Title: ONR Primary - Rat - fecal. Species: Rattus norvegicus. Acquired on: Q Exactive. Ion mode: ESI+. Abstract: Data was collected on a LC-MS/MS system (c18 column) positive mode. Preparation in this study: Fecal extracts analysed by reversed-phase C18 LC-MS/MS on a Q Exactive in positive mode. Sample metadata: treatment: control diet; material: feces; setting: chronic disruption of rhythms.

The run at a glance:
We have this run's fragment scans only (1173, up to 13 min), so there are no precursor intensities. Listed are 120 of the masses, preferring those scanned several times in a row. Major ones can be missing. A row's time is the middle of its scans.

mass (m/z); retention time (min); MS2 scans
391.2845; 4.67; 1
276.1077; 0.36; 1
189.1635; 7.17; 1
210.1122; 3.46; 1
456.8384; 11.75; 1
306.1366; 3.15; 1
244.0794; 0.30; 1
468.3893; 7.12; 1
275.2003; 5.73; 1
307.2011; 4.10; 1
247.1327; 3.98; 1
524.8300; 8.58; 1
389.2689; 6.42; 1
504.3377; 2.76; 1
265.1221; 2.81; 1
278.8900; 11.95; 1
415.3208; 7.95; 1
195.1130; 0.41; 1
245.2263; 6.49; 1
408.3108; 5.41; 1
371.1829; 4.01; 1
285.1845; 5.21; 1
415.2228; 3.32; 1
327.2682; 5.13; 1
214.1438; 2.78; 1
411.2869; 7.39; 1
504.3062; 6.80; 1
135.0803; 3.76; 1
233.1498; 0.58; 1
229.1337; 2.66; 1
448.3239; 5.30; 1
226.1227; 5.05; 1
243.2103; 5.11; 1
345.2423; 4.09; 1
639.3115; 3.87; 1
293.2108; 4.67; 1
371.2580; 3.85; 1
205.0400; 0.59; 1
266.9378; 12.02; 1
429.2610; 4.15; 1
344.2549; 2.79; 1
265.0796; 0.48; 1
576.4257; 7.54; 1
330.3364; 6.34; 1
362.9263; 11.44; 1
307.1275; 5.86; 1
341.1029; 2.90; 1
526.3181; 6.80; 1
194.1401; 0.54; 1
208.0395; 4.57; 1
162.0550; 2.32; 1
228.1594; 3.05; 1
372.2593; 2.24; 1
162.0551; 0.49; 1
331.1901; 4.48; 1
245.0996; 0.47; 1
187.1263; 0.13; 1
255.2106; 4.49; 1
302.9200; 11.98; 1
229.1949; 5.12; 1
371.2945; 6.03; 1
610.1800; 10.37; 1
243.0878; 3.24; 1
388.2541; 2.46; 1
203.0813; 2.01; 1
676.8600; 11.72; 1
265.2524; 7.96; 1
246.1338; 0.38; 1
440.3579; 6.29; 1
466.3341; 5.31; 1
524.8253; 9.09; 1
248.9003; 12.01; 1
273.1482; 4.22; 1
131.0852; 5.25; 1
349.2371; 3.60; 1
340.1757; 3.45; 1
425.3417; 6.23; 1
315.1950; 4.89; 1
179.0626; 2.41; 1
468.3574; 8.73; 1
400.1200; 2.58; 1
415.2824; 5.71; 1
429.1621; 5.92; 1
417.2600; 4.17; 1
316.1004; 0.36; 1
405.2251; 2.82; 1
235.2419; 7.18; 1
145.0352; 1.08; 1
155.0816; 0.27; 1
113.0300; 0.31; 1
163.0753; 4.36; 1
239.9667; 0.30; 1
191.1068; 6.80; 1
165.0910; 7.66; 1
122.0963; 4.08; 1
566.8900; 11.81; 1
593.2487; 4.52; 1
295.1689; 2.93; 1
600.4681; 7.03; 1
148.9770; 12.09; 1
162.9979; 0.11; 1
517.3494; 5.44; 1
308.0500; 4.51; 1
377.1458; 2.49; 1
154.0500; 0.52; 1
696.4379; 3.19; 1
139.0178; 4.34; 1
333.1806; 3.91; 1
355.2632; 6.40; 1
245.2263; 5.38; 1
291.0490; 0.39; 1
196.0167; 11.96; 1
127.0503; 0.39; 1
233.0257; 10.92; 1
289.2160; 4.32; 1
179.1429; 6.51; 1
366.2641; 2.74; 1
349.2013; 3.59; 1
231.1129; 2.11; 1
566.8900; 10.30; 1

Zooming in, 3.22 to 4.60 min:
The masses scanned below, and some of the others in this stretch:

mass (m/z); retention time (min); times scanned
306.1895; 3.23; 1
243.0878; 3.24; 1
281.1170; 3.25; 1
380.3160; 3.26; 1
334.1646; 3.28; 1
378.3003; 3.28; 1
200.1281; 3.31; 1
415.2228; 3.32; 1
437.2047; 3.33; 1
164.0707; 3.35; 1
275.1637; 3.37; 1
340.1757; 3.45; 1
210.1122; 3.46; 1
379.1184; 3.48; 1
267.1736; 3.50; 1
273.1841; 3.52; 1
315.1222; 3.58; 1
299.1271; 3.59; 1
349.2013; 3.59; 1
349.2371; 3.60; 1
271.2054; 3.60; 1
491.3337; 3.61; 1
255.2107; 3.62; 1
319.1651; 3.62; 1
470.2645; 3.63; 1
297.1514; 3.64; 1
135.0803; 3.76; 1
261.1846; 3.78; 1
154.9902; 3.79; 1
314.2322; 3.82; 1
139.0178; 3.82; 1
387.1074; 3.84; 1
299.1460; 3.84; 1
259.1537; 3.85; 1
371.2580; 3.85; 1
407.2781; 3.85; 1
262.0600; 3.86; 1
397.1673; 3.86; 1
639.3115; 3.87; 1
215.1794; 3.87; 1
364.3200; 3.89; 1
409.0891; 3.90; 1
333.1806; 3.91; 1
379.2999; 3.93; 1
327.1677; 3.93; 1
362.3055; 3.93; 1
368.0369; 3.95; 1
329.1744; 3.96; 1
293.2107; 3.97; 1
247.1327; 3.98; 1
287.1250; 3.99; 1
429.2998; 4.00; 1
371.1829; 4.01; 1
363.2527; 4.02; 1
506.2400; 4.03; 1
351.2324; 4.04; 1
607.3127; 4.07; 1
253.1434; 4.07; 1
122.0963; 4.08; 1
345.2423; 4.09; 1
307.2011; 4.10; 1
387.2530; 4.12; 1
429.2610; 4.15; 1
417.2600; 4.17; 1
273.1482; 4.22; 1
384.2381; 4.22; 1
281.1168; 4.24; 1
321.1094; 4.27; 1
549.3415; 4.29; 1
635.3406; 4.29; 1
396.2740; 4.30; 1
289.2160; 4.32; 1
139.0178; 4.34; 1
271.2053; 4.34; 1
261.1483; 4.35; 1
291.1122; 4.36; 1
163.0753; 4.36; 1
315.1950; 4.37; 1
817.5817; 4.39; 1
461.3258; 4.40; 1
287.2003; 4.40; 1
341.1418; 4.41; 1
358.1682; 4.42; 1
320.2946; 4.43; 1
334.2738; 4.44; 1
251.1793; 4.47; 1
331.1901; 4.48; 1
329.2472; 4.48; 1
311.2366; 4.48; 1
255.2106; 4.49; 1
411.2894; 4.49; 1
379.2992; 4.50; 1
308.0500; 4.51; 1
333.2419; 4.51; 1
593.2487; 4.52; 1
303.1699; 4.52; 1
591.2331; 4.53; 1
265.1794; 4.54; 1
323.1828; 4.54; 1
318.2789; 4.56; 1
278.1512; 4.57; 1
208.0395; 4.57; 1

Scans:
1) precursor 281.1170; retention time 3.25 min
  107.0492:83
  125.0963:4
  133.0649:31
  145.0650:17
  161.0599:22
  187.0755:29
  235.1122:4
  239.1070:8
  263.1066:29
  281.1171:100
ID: Ion formula C18H17O3+; adduct and structure open.
Assigned peaks:
107.0492 = C7H7O+
133.0649 = C9H9O+
145.0650 = C10H9O+
161.0599 = C10H9O2+
187.0755 = C12H11O2+
235.1122 = C17H15O+
239.1070 = C16H15O2+
263.1066 = C18H15O2+
281.1171 = precursor

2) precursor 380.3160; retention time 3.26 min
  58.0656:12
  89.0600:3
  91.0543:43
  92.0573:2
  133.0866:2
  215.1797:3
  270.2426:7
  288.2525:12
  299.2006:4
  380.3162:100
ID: Ion formula C23H42NO3+; adduct and structure open.
Assigned peaks:
58.0656 = C3H8N+
91.0543 = C7H7+
270.2426 = C16H32NO2+
288.2525 = C16H34NO3+
380.3162 = precursor

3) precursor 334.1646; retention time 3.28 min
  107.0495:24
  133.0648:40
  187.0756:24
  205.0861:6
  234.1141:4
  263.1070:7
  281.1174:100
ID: Ion C18H24NO5+, likely [M+NH4]+ of C18H20O5; structure open.
Assigned peaks:
107.0495 = C7H7O+
133.0648 = C9H9O+
187.0756 = C12H11O2+
205.0861 = C12H13O3+
263.1070 = C18H15O2+
281.1174 = C18H17O3+
Ranked candidates for C18H20O5 [M+NH4]+:
O=C(O)C(Cc1cccc(O)c1)C(CO)Cc1cccc(O)c1 (in silico), p=0.20
none of these, p=0.80

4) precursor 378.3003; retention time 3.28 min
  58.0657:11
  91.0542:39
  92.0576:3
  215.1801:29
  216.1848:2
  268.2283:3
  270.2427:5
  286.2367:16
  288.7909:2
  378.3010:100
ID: Ion formula C23H40NO3+; adduct and structure open.
Assigned peaks:
58.0657 = C3H8N+
91.0542 = C7H7+
215.1801 = C16H23+
268.2283 = C16H30NO2+
270.2427 = C16H32NO2+
286.2367 = C16H32NO3+
378.3010 = precursor

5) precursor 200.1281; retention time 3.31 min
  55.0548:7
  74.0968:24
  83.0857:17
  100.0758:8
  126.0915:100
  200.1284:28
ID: Ion formula C10H18NO3+; adduct and structure open.
Assigned peaks:
55.0548 = C4H7+
74.0968 = C4H12N+
83.0857 = C6H11+
100.0758 = C5H10NO+
126.0915 = C7H12NO+
200.1284 = precursor

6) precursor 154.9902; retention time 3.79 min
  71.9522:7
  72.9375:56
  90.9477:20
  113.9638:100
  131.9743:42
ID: Likely inorganic or metal-containing ion.

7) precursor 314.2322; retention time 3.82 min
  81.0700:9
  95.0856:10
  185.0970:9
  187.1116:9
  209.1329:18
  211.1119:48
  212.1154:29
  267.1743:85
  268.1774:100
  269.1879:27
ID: Ion formula C17H32NO4+; adduct and structure open. This scan alone may not settle the call. Some main peaks are unassigned, so the spectrum may be mixed.

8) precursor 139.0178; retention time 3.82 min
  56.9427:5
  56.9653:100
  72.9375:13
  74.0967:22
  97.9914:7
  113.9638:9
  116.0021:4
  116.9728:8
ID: Likely inorganic or metal-containing ion.

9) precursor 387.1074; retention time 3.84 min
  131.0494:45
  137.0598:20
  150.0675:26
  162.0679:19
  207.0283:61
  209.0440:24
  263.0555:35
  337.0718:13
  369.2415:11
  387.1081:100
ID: Ion C20H19O8+, likely [M+H]+ of C20H18O8; structure open.
Assigned peaks:
131.0494 = C9H7O+
137.0598 = C8H9O2+
150.0675 = C9H10O2+•
162.0679 = C10H10O2+•
207.0283 = C10H7O5+
209.0440 = C10H9O5+
263.0555 = C13H11O6+
337.0718 = C19H13O6+
387.1081 = precursor
Ranked candidates for C20H18O8 [M+H]+:
Cleomiscosin B, COc1cc(C2Oc3c(c(OC)cc4ccc(=O)oc34)OC2CO)ccc1O, p=0.13
Cleomiscosin A, COc1cc(C2Oc3c(OC)cc4ccc(=O)oc4c3OC2CO)ccc1O, p=0.12
none of these, p=0.75

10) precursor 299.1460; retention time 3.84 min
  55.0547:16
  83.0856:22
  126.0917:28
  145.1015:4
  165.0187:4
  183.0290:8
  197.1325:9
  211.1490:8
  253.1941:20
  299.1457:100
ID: Small ions: 145.1015 C11H13+, 83.0856 C6H11+, 55.0547 C4H7+.

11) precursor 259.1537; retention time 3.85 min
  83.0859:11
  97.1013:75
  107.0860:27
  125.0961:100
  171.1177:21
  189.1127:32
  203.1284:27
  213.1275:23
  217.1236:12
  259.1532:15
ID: Ion C13H23O5+, likely [M+H]+ of C13H22O5; structure open.
Assigned peaks:
83.0859 = C6H11+
97.1013 = C7H13+
107.0860 = C8H11+
125.0961 = C8H13O+
189.1127 = C9H17O4+
203.1284 = C10H19O4+
259.1532 = precursor
Ranked candidates for C13H22O5 [M+H]+:
COC(=O)CCCCCCCC(=O)OCC1CO1 (in silico), p=0.05
9-[(3-methyloxiran-2-yl)methoxy]-9-oxononanoic acid, CC1OC1COC(=O)CCCCCCCC(=O)O, p=0.04
10-(oxiran-2-ylmethoxy)-10-oxodecanoic acid, O=C(O)CCCCCCCCC(=O)OCC1CO1, p=0.03
none of these, p=0.88

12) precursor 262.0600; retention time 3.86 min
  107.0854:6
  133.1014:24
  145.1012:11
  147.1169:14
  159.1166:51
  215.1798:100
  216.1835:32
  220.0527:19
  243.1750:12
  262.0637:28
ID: Unknown.

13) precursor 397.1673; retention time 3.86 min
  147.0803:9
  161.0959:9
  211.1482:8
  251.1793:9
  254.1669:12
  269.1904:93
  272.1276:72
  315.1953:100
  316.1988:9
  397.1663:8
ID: Unassigned.

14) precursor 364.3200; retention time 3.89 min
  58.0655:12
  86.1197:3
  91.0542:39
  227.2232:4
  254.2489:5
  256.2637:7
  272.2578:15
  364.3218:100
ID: Tentatively benzoxonium chloride, CCCCCCCCCCCC[N+](CCO)(CCO)Cc1ccccc1 or a related isomer (C23H42NO2, [M]+). Class: Benzene and substituted derivatives.
Assigned peaks:
58.0655 = C3H8N+
91.0542 = C7H7+
254.2489 = C16H32NO+
256.2637 = C16H34NO+
272.2578 = C16H34NO2+
364.3218 = precursor

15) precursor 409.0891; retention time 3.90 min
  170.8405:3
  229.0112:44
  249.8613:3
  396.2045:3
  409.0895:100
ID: Comes out with scan 9, and the two masses fit one molecule, C20H18O8, as [M+H]+ there and [M+Na]+ here. The ion is then C20H18NaO8+.
Assigned peaks:
229.0112 = C10H6NaO5+
409.0895 = precursor

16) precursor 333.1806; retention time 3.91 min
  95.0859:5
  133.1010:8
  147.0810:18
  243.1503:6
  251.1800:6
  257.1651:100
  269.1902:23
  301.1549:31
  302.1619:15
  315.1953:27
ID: Ion C18H25N2O4+, likely [M+H]+ of C18H24N2O4; structure open.
Assigned peaks:
95.0859 = C7H11+
133.1010 = C10H13+
147.0810 = C10H11O+
243.1503 = C15H19N2O+
257.1651 = C16H21N2O+
301.1549 = C17H21N2O3+
302.1619 = C17H22N2O3+•

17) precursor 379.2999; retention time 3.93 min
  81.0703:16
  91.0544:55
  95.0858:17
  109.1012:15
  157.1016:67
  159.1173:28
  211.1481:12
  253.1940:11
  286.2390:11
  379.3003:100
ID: Best ion formula, uncertain: C27H39O+. Class: Steroids and steroid derivatives.
Assigned peaks:
81.0703 = C6H9+
91.0544 = C7H7+
95.0858 = C7H11+
109.1012 = C8H13+
157.1016 = C12H13+
159.1173 = C12H15+
211.1481 = C16H19+
379.3003 = precursor
Ranked candidates:
CC12CCC(O)CC1=CCC1C2CCC2(C)C(CCc3ccccc3)CCC12 as [M+H]+, p=0.20
CC(CCC(=O)C(C)(C)O)C1CCC2C3=CC=C4CC(O)CCC4(C)C3CCC21C as [M+H-2H2O]+, p=0.11
CC(CCCC(C)C1CCC2C3=CC=C4CC(O)CCC4(C)C3CCC21C)C(=O)O as [M+H-2H2O]+, p=0.10
diosgenin, CC1CCC2(OC1)OC1CC3C4CC=C5CC(O)CCC5(C)C4CCC3(C)C1C2C as [M+H-2H2O]+, p=0.10
none of these, p=0.49

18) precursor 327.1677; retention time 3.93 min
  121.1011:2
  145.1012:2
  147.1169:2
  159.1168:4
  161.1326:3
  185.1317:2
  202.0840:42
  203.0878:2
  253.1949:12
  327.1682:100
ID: Small ions: 161.1326 C12H17+, 159.1168 C12H15+, 147.1169 C11H15+, 145.1012 C11H13+, 121.1011 C9H13+.

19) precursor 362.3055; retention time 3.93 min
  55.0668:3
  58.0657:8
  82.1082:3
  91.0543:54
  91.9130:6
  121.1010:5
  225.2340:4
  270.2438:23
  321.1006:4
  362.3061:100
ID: Likely C[N+](C)(CCCCCCCCCCCCCC(=O)O)Cc1ccccc1 or a close isomer (C23H40NO2, [M]+). Class: Benzene and substituted derivatives.
Assigned peaks:
58.0657 = C3H8N+
91.0543 = C7H7+
121.1010 = C9H13+
270.2438 = C16H32NO2+
362.3061 = precursor

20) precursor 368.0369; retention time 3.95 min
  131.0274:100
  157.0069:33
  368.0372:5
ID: [M+H]+ of C14H13N3O5S2, probably 5'-hydroxymethyl-5'-desmethylmeloxicam, CN1C(C(=O)Nc2ncc(CO)s2)=C(O)c2ccccc2S1(=O)=O. Class: Benzothiazines.
Assigned peaks:
131.0274 = C4H7N2OS+ from *Nc1ncc(CO)s1
157.0069 = C5H5N2O2S+ from *C(=O)Nc1ncc(CO)s1
368.0372 = precursor
Ranked candidates for C14H13N3O5S2 [M+H]+:
5'-hydroxymethyl-5'-desmethylmeloxicam, CN1C(C(=O)Nc2ncc(CO)s2)=C(O)c2ccccc2S1(=O)=O, p=0.70
Cc1cnc(N(O)C(=O)C2=C(O)c3ccccc3S(=O)(=O)N2C)s1, p=0.04
none of these, p=0.26

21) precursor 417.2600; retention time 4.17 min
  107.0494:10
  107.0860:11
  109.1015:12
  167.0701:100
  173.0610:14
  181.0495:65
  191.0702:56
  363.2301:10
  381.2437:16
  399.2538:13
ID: Formula candidates: C23H38NaO5+ 0.11. Precursor loses 3 H2O to 363.2301. Small ions: 109.1015 C8H13+, 107.0860 C8H11+, 107.0494 C7H7O+.

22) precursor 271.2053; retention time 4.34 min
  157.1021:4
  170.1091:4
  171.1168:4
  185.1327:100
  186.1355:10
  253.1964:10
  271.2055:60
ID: Ion formula C19H27O+; adduct and structure open.
Assigned peaks:
157.1021 = C12H13+
171.1168 = C13H15+
185.1327 = C14H17+
253.1964 = C19H25+
271.2055 = precursor

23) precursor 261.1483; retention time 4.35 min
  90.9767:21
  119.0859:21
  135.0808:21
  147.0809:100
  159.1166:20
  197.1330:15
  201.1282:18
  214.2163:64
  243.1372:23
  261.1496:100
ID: Ion formula C16H21O3+; adduct and structure open.
Assigned peaks:
119.0859 = C9H11+
135.0808 = C9H11O+
147.0809 = C10H11O+
159.1166 = C12H15+
197.1330 = C15H17+
201.1282 = C14H17O+
243.1372 = C16H19O2+
261.1496 = precursor

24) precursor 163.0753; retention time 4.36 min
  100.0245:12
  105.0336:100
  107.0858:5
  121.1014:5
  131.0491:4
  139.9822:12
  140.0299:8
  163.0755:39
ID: Ion formula C10H11O2+; adduct and structure open.
Assigned peaks:
105.0336 = C7H5O+
107.0858 = C8H11+
131.0491 = C9H7O+
163.0755 = precursor

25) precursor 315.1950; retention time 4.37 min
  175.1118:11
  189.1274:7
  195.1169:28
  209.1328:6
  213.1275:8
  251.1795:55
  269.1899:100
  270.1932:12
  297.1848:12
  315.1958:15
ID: Ion formula C20H27O3+; adduct and structure open. Class: Prenol lipids.
Assigned peaks:
175.1118 = C12H15O+
189.1274 = C13H17O+
195.1169 = C15H15+
209.1328 = C16H17+
213.1275 = C15H17O+
251.1795 = C19H23+
269.1899 = C19H25O+
297.1848 = C20H25O2+
315.1958 = precursor

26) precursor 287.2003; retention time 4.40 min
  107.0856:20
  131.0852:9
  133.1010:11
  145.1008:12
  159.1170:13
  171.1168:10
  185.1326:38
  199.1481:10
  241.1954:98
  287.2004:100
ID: Ion formula C19H27O2+; adduct and structure open.
Assigned peaks:
107.0856 = C8H11+
131.0852 = C10H11+
133.1010 = C10H13+
145.1008 = C11H13+
159.1170 = C12H15+
171.1168 = C13H15+
185.1326 = C14H17+
199.1481 = C15H19+
241.1954 = C18H25+
287.2004 = precursor

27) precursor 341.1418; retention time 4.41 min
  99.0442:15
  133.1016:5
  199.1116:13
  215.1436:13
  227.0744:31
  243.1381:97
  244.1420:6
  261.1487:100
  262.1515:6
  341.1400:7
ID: Ion formula C17H25O5S+; adduct and structure open. Another ion of the same compound would help confirm this.
Assigned peaks:
99.0442 = C5H7O2+
133.1016 = C10H13+
199.1116 = C14H15O+
215.1436 = C15H19O+
227.0744 = C11H15O3S+
243.1381 = C16H19O2+
261.1487 = C16H21O3+
341.1400 = precursor

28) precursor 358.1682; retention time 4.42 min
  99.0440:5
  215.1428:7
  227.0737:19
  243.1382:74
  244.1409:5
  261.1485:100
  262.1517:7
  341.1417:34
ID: Ion C17H28NO5S+, likely [M+NH4]+ of C17H24O5S; structure open.
Assigned peaks:
99.0440 = C5H7O2+
215.1428 = C15H19O+
227.0737 = C11H15O3S+
243.1382 = C16H19O2+
261.1485 = C16H21O3+
341.1417 = C17H25O5S+

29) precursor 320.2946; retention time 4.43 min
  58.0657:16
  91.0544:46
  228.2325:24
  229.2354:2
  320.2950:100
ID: Ion C21H38NO+, likely [M]+ of C21H38NO; structure open. Class: Benzene and substituted derivatives.
Assigned peaks:
58.0657 = C3H8N+
91.0544 = C7H7+
228.2325 = C14H30NO+
320.2950 = precursor
Ranked candidates for C21H38NO [M]+:
benzyl-(12-hydroxydodecyl)-dimethylazanium, C[N+](C)(CCCCCCCCCCCCO)Cc1ccccc1, p=0.48
benzyl-(2-hydroxydodecyl)-dimethylazanium, CCCCCCCCCCC(O)C[N+](C)(C)Cc1ccccc1, p=0.12
benzyl-(11-hydroxydodecyl)-dimethylazanium, CC(O)CCCCCCCCCC[N+](C)(C)Cc1ccccc1, p=0.10
none of these, p=0.30

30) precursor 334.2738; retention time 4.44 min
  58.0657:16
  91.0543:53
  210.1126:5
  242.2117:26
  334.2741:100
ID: Ion C21H36NO2+, likely [M]+ of C21H36NO2; structure open.
Assigned peaks:
58.0657 = C3H8N+
91.0543 = C7H7+
242.2117 = C14H28NO2+
334.2741 = precursor
Ranked candidates for C21H36NO2 [M]+:
C[N+](C)(CCCCCCCCCCCC(=O)O)Cc1ccccc1 (in silico), p=0.20
none of these, p=0.80

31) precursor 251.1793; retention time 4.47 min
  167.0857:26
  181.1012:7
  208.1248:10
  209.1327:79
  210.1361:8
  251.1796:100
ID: Ion formula C19H23+; adduct and structure open.
Assigned peaks:
167.0857 = C13H11+
181.1012 = C14H13+
208.1248 = C16H16+•
209.1327 = C16H17+
251.1796 = precursor

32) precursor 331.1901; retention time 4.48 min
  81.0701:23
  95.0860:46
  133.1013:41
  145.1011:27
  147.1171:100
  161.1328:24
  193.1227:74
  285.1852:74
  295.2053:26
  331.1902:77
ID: Ion formula C20H27O4+; adduct and structure open.
Assigned peaks:
81.0701 = C6H9+
95.0860 = C7H11+
133.1013 = C10H13+
145.1011 = C11H13+
147.1171 = C11H15+
161.1328 = C12H17+
193.1227 = C12H17O2+
285.1852 = C19H25O2+
331.1902 = precursor

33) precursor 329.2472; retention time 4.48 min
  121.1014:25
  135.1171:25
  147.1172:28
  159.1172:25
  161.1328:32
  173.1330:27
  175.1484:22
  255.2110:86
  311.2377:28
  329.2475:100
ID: Ion formula C22H33O2+; adduct and structure open. Class: Steroids and steroid derivatives.
Assigned peaks:
121.1014 = C9H13+
135.1171 = C10H15+
147.1172 = C11H15+
159.1172 = C12H15+
161.1328 = C12H17+
173.1330 = C13H17+
175.1484 = C13H19+
255.2110 = C19H27+
311.2377 = C22H31O+
329.2475 = precursor

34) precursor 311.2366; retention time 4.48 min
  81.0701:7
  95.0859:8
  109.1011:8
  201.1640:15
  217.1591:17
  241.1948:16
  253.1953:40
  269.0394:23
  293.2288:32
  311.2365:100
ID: Ion formula C22H31O+; adduct and structure open.
Assigned peaks:
81.0701 = C6H9+
95.0859 = C7H11+
109.1011 = C8H13+
201.1640 = C15H21+
217.1591 = C15H21O+
241.1948 = C18H25+
253.1953 = C19H25+
311.2365 = precursor
Ranked candidates for C22H32O2 [M+H-H2O]+:
CC(C=O)C1CCC2C3=CC=C4CC(O)CCC4(C)C3CCC21C, p=0.30
CC#CC1(O)CCC2C3CCC4CC(=O)CCC4(C)C3CCC21C, p=0.03
none of these, p=0.67

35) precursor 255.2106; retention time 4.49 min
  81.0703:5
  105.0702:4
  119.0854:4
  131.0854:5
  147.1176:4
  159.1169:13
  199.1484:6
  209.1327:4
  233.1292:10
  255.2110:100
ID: Ion formula C19H27+; adduct and structure open.
Assigned peaks:
81.0703 = C6H9+
105.0702 = C8H9+
119.0854 = C9H11+
131.0854 = C10H11+
147.1176 = C11H15+
159.1169 = C12H15+
199.1484 = C15H19+
255.2110 = precursor
Ranked candidates for C19H30O2 [M+H-2H2O]+:
Androsterone, CC12CCC3C(CCC4CC(O)CCC43C)C1CCC2=O, p=0.12
CC12C=CCC1C1C(O)CC3CC(O)CCC3(C)C1CC2, p=0.06
none of these, p=0.82

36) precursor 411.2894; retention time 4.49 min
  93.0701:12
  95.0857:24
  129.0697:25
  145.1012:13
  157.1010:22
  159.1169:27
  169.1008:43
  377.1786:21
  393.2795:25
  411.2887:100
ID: Ion formula C27H39O3+; adduct and structure open. Class: Steroids and steroid derivatives.
Assigned peaks:
93.0701 = C7H9+
95.0857 = C7H11+
129.0697 = C10H9+
145.1012 = C11H13+
157.1010 = C12H13+
159.1169 = C12H15+
169.1008 = C13H13+
393.2795 = C27H37O2+
411.2887 = precursor

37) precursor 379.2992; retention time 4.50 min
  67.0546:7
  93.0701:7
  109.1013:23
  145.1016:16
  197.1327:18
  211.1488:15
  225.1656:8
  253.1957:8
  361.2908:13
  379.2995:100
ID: Ion formula C27H39O+; adduct and structure open.
Assigned peaks:
67.0546 = C5H7+
93.0701 = C7H9+
109.1013 = C8H13+
145.1016 = C11H13+
197.1327 = C15H17+
211.1488 = C16H19+
253.1957 = C19H25+
361.2908 = C27H37+
379.2995 = precursor

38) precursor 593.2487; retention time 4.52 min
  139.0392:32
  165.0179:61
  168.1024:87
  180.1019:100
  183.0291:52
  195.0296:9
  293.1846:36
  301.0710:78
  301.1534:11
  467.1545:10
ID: Small ions: 139.0392 C7H7O3+.

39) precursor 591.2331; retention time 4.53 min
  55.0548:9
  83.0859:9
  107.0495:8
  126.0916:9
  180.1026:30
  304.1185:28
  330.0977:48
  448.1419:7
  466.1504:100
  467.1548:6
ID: Small ions: 126.0916 C7H12NO+, 107.0495 C7H7O+, 83.0859 C6H11+, 55.0548 C4H7+.

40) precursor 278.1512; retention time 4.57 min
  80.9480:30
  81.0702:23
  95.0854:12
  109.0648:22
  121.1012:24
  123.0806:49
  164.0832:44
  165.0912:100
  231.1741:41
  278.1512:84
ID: Formula candidates: C12H25NO4P+ 0.75. The first would be C12H24NO4P as [M+H]+. Under C12H25NO4P+: fragments: 123.0806 C8H11O+, 121.1012 C9H13+, 109.0648 C7H9O+, 95.0854 C7H11+, 81.0702 C6H9+.

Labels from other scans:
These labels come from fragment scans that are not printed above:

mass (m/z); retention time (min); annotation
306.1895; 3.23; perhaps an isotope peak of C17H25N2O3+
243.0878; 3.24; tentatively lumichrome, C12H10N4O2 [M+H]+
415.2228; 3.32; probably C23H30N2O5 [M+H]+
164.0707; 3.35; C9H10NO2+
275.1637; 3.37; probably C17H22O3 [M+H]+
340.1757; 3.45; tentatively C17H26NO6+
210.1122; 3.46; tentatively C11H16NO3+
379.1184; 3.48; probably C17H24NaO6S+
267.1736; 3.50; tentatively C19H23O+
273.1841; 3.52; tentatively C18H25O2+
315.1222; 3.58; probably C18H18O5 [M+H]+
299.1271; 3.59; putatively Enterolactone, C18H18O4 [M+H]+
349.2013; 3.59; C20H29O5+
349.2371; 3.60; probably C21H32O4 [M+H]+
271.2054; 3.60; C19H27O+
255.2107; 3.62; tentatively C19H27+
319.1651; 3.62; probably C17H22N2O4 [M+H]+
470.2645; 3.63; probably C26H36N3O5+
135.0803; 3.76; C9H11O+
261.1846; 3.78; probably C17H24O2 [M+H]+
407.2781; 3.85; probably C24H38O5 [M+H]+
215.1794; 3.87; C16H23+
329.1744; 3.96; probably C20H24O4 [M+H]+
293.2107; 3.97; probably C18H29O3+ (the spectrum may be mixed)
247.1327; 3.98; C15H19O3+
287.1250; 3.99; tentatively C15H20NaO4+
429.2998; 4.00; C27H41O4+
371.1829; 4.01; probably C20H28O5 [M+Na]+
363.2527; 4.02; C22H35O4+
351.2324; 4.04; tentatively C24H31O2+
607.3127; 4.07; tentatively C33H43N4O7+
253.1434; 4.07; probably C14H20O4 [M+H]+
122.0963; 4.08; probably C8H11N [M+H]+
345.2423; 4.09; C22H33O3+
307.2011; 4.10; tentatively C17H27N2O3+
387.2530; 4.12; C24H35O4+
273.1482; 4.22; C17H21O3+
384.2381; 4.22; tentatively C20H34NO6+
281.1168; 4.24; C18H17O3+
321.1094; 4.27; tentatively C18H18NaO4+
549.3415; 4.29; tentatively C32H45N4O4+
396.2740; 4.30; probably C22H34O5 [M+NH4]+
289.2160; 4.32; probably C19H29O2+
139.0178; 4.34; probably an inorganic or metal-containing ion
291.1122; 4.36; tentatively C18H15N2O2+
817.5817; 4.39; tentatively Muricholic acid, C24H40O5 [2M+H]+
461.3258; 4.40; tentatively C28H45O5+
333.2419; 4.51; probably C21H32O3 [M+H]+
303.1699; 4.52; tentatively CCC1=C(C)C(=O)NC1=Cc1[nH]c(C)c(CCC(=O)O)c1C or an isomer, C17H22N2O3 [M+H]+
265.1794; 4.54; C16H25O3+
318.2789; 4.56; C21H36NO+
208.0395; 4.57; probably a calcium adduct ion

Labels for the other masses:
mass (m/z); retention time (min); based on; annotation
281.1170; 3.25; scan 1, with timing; probably [M+H-2H2O]+ of the molecule that gives 334.1646 (C18H20O5)
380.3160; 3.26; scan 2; C23H42NO3+
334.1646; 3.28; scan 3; probably C18H20O5 [M+NH4]+
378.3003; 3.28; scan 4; C23H40NO3+
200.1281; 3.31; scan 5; C10H18NO3+
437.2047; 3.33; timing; probably [M+Na]+ of the molecule that gives 415.2228 (C23H30N2O5)
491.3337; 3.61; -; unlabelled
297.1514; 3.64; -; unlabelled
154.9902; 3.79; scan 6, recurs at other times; probably an inorganic or metal-containing ion (perhaps background, or a peak's tail)
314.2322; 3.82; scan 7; probably C17H32NO4+ (the spectrum may be mixed)
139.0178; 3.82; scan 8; probably an inorganic or metal-containing ion
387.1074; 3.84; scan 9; probably C20H18O8 [M+H]+
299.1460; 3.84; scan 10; unlabelled
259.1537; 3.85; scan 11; probably C13H22O5 [M+H]+
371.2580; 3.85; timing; probably [M+H-2H2O]+ of the molecule that gives 407.2781 (C24H38O5)
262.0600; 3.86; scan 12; unlabelled
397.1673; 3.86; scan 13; unlabelled
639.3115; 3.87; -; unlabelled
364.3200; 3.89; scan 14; tentatively benzoxonium chloride or an isomer, C23H42NO2 [M]+, usually a lab contaminant
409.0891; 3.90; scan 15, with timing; probably [M+Na]+ of the molecule that gives 387.1074 (C20H18O8)
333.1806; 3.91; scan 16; probably C18H24N2O4 [M+H]+
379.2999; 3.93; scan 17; tentatively C27H39O+
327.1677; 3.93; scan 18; unlabelled
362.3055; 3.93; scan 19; likely C[N+](C)(CCCCCCCCCCCCCC(=O)O)Cc1ccccc1 or an isomer, C23H40NO2 [M]+
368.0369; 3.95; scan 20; likely 5'-hydroxymethyl-5'-desmethylmeloxicam, C14H13N3O5S2 [M+H]+
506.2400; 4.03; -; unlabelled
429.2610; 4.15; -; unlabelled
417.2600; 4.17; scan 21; unlabelled
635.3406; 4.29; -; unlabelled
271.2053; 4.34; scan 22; C19H27O+
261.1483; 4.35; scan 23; C16H21O3+
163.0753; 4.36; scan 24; C10H11O2+
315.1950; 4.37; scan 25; C20H27O3+
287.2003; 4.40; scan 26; C19H27O2+
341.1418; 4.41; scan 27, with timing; probably [M+H]+ of the molecule that gives 358.1682 (C17H24O5S)
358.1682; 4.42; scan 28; probably C17H24O5S [M+NH4]+
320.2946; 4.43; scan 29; probably C21H38NO [M]+
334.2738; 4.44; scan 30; probably C21H36NO2 [M]+
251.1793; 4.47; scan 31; C19H23+
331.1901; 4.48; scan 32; C20H27O4+
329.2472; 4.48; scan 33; C22H33O2+
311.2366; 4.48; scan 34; C22H31O+
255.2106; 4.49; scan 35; C19H27+
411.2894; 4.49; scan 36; C27H39O3+
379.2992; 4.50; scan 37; C27H39O+
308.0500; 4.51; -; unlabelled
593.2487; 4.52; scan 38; unlabelled
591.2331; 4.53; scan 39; unlabelled
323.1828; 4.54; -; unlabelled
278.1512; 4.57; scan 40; unlabelled

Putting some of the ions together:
- At 3.28 min, 2 masses probably come from one molecule, C18H20O5: 334.1646 [M+NH4]+ and 281.1170 [M+H-2H2O]+.
- At 3.32 min, 2 masses probably come from one molecule, C23H30N2O5: 415.2228 [M+H]+ and 437.2047 [M+Na]+.
- At 3.84 min, 2 masses probably come from one molecule, C20H18O8: 387.1074 [M+H]+ and 409.0891 [M+Na]+.
- At 3.85 min, 2 masses probably come from one molecule, C24H38O5: 407.2781 [M+H]+ and 371.2580 [M+H-2H2O]+.
- At 4.42 min, 2 masses probably come from one molecule, C17H24O5S: 358.1682 [M+NH4]+ and 341.1418 [M+H]+.